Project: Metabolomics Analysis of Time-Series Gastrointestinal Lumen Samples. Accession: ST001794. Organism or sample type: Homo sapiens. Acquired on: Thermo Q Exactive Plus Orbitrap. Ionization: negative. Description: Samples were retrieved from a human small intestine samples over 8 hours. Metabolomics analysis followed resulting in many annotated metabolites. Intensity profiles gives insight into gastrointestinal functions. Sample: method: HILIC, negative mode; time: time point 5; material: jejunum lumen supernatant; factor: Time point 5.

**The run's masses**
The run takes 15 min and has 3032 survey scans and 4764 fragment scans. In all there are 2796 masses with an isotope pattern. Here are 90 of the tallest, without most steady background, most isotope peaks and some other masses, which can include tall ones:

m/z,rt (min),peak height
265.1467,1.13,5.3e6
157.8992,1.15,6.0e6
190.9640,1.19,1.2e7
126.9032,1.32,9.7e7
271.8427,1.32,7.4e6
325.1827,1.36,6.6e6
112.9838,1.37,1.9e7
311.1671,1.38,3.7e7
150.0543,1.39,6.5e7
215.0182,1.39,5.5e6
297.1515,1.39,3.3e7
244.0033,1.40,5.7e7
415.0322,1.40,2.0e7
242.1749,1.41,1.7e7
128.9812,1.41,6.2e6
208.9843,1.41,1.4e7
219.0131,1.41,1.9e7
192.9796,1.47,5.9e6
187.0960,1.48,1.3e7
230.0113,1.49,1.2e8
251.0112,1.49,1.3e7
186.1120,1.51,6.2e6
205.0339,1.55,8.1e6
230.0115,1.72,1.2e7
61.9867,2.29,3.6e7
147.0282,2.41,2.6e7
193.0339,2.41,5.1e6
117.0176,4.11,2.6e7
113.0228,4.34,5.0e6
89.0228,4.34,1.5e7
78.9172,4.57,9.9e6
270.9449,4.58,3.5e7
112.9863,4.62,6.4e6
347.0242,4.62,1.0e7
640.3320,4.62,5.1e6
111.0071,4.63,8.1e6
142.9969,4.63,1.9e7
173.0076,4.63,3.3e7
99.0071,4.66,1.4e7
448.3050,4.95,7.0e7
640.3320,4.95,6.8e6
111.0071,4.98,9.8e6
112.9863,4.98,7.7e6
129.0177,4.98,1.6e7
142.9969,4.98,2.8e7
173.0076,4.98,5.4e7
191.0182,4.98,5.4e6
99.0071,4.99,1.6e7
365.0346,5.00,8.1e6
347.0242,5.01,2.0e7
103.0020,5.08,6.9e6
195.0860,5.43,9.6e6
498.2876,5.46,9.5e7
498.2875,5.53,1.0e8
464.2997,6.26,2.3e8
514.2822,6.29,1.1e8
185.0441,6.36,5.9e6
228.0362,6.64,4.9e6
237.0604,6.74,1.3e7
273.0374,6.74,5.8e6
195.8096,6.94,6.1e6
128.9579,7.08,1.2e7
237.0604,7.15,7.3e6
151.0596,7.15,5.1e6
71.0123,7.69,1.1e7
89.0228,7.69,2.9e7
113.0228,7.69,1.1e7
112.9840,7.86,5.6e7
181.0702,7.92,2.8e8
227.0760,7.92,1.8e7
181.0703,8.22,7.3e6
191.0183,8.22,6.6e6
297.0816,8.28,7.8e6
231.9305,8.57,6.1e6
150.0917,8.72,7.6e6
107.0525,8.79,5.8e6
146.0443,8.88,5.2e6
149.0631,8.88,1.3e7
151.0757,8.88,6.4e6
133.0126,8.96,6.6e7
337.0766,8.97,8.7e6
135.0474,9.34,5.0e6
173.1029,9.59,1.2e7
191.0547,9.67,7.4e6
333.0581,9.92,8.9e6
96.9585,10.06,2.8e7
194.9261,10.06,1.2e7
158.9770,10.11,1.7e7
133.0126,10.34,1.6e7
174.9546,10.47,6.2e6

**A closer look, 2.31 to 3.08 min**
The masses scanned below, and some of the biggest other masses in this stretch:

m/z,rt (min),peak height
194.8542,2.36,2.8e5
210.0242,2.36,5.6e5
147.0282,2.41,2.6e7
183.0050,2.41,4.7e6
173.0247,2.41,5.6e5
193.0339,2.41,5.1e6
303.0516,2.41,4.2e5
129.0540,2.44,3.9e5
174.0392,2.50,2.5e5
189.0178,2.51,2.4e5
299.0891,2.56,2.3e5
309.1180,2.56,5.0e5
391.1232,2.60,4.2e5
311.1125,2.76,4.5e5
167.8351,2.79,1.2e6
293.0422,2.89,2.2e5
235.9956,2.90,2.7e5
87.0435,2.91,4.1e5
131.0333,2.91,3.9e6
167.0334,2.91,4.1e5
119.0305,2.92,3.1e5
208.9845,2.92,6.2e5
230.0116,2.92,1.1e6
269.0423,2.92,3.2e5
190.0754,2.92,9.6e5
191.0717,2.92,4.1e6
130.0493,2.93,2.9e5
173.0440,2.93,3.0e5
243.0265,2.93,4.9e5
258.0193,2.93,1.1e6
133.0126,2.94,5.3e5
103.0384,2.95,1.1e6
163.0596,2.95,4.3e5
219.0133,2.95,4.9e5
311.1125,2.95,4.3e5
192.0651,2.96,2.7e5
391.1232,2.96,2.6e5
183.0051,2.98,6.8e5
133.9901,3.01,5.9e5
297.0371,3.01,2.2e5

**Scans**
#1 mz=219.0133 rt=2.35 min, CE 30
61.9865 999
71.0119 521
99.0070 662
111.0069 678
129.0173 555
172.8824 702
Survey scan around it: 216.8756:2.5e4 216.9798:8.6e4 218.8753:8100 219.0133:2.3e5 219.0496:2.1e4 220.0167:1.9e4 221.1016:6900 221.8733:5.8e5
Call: The ion is C7H7O8-.

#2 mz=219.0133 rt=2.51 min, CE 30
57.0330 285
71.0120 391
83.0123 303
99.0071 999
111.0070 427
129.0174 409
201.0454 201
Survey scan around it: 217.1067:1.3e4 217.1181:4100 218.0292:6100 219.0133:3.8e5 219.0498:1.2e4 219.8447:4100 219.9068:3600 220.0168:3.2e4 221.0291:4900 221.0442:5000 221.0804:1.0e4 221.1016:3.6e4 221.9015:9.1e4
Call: Tentative composition C7H7O8-.

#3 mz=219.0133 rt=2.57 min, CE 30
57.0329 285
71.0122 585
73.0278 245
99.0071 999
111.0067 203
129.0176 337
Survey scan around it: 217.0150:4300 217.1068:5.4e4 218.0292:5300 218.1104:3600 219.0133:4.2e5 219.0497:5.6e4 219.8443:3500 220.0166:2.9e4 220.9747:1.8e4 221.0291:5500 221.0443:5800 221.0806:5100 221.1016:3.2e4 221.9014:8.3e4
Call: The ion is C7H7O8-.

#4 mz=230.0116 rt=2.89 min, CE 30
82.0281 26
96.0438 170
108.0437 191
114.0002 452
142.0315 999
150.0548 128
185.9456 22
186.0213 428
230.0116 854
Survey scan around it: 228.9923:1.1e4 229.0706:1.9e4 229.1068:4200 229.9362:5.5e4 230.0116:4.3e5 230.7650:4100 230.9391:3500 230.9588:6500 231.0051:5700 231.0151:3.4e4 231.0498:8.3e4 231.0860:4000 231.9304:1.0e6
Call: Losses from the precursor: CO2 to 186.0213, SO3 to 150.0548. Assigned product ions: 186.0213 C7H8NO3S-, 142.0315 C6H8NOS-, 114.0002 C4H4NOS-, 108.0437 C6H6NO-. [M-H]- of C8H9NO5S; best candidate, uncertain: O=C(O)C1CSC2(C(=O)O)CCC(=O)N12. Class: Carboxylic acids and derivatives.
Structure candidates for C8H9NO5S [M-H]-, most likely first: O=C(O)C1CSC2(C(=O)O)CCC(=O)N12: 54% | something else: 46%

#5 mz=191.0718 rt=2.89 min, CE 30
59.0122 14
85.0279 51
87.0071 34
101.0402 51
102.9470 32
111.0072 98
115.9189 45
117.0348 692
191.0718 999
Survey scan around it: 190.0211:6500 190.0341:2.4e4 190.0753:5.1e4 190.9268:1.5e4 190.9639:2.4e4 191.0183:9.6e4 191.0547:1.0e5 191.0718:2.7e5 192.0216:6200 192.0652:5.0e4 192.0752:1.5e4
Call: Ranked ion formulas (unconfirmed): C11H11O3- 0.86. If right, neutral C11H12O3, [M-H]-. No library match.

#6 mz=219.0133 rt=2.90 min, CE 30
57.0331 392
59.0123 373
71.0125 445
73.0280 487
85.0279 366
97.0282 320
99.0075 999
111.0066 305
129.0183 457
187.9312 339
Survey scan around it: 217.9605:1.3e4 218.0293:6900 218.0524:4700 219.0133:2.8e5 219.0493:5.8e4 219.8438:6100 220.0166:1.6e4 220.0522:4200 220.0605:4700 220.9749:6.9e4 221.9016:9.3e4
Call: The ion is C7H7O8-.

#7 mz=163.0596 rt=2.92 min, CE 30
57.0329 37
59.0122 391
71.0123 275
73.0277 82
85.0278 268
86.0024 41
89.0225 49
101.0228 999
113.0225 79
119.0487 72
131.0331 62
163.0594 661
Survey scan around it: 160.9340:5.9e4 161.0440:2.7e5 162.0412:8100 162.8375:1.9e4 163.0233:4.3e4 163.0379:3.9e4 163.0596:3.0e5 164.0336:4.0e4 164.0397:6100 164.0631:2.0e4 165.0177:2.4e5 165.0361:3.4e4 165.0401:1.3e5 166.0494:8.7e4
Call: The ion is C6H11O5-. Class: Organooxygen compounds.

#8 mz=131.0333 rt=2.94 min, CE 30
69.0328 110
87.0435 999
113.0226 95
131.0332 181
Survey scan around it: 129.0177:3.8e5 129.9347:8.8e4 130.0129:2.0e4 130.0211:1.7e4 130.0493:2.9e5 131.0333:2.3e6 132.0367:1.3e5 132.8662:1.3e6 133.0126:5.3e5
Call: The ion is C5H7O4-.

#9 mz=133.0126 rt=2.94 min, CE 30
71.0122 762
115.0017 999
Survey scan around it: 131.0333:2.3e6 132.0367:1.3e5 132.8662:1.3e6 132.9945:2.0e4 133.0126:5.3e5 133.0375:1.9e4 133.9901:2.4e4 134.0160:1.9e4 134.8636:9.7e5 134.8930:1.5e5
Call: Fragment formulas: 115.0017 C4H3O4-, 71.0122 C3H3O2-. The ion is C4H5O5-.

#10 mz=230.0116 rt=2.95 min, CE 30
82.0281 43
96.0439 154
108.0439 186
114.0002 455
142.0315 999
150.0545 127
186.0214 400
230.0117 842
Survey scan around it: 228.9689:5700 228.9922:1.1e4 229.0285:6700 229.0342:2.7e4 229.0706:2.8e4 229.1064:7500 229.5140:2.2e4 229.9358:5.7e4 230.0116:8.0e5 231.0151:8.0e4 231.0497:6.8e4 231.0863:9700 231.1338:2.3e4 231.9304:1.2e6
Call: Losses from the precursor: CO2 to 186.0214, SO3 to 150.0545. Fragment formulas: 142.0315 C6H8NOS-, 114.0002 C4H4NOS-. [M-H]- of C8H9NO5S; best candidate, uncertain: O=C(O)C1CSC2(C(=O)O)CCC(=O)N12. Class: Carboxylic acids and derivatives.
Structure candidates for C8H9NO5S [M-H]-, most likely first: O=C(O)C1CSC2(C(=O)O)CCC(=O)N12: 54% | something else: 46%

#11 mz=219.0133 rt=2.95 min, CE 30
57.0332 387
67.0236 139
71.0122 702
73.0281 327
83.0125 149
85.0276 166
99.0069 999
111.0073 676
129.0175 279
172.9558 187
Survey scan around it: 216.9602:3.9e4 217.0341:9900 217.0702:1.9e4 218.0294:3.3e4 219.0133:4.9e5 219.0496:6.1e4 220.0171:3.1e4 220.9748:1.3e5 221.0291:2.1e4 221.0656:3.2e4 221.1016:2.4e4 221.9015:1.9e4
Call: The ion is C7H7O8-.

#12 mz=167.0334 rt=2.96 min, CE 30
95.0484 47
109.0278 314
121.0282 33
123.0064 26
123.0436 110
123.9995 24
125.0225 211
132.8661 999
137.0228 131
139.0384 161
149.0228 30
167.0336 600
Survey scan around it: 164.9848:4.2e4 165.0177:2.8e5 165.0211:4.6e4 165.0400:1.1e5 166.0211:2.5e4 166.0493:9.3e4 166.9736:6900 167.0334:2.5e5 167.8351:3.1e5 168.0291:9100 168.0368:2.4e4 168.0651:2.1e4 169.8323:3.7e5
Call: Losses from the precursor: CO to 139.0384, CH2O to 137.0228, C2H2O to 125.0225, CO2 to 123.0436. The ion is C8H7O4-.

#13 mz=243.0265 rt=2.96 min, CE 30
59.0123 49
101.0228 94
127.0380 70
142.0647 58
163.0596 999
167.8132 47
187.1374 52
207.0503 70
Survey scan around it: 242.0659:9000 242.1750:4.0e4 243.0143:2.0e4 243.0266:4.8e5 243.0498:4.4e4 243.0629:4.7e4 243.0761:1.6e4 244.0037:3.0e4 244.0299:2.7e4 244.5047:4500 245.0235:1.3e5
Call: Tentative composition C7H12ClO7-. This ion alone may not settle the call.

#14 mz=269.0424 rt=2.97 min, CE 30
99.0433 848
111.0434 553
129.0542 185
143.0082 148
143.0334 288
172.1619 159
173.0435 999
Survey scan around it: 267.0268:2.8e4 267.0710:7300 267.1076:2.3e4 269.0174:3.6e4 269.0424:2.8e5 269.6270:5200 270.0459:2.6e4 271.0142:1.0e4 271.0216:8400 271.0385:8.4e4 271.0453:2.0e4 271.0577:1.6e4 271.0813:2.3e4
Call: Ranked ion formulas (unconfirmed): C8H14O8P- 0.58; C10H9N2O7- 0.16. If right, neutral C8H15O8P, [M-H]-. If C8H14O8P-: fragments: 173.0435 C7H9O5-, 143.0334 C6H7O4-, 143.0082 C2H8O5P-, 129.0542 C6H9O3-, 111.0434 C6H7O2-, 99.0433 C5H7O2-. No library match.

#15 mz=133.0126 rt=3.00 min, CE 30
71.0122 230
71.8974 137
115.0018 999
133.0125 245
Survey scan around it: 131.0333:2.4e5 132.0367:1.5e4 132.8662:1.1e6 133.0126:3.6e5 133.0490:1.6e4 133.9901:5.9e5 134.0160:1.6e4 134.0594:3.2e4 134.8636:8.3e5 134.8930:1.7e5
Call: The ion is C4H5O5-.

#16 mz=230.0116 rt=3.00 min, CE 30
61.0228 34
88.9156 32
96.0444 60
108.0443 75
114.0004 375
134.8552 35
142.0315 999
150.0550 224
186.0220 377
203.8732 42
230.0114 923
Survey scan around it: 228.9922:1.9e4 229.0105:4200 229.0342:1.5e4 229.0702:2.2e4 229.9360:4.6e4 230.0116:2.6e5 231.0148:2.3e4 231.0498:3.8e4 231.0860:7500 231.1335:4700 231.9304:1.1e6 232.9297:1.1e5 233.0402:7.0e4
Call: The ion is C8H8NO5S-.

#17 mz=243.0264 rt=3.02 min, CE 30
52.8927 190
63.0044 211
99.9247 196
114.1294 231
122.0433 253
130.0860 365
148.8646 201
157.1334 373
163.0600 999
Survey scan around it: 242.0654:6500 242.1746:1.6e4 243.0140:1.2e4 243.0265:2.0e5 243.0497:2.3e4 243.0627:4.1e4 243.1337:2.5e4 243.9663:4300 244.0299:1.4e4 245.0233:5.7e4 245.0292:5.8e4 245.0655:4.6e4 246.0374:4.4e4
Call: Tentative composition C7H12ClO7-. This ion alone may not settle the call. Some main peaks are unassigned, so the spectrum may be mixed.

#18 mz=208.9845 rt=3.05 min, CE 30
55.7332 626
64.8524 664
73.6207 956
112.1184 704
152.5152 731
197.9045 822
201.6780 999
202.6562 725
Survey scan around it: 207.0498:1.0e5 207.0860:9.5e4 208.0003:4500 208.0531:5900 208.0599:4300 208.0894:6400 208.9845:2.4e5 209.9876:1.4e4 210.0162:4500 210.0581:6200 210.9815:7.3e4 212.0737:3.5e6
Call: The ion is C6H6ClO6-. This ion alone may not settle the call. Some main peaks are unassigned, so the spectrum may be mixed.

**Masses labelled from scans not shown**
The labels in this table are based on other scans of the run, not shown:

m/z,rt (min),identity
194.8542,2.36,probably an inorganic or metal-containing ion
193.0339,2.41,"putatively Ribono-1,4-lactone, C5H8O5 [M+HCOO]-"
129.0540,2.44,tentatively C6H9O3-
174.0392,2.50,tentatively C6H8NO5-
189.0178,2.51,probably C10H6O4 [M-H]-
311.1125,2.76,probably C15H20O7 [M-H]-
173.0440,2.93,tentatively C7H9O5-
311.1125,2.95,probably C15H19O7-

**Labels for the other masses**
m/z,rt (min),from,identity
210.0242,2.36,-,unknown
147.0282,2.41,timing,"probably [M-H]- of the molecule that gives 193.0339 (putatively Ribono-1,4-lactone)"
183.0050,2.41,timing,"probably [M+Cl]- of the molecule that gives 193.0339 (putatively Ribono-1,4-lactone)"
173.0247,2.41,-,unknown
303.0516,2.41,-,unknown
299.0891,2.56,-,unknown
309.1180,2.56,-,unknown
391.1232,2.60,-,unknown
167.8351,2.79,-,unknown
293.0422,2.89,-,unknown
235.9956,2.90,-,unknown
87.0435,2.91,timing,probably an in-source fragment of the molecule that gives 131.0333 (C5H7O4-)
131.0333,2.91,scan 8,C5H7O4-
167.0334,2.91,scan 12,probably C8H7O4-
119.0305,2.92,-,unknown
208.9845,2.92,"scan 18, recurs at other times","probably C6H6ClO6- (the spectrum may be mixed) (perhaps background, or a peak's tail)"
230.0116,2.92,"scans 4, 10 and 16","tentatively O=C(O)C1CSC2(C(=O)O)CCC(=O)N12, C8H9NO5S [M-H]-"
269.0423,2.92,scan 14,unknown
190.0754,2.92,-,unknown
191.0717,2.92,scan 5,unknown
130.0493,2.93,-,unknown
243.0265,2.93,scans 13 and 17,tentatively C7H12ClO7-
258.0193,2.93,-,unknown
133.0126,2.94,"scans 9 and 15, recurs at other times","C4H5O5- (perhaps background, or a peak's tail)"
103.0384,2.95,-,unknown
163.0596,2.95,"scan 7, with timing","C6H11O5-, probably an in-source fragment of the molecule that gives 243.0265 (tentatively C7H12ClO7-)"
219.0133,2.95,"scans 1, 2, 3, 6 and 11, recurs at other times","C7H7O8- (perhaps background, or a peak's tail)"
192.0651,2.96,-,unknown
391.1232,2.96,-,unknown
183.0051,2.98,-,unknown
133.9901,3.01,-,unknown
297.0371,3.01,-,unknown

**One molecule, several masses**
- At 2.41 min, 3 masses probably come from one molecule, putatively Ribono-1,4-lactone (C5H8O5): 193.0339 [M+HCOO]-, 147.0282 [M-H]- and 183.0050 [M+Cl]-.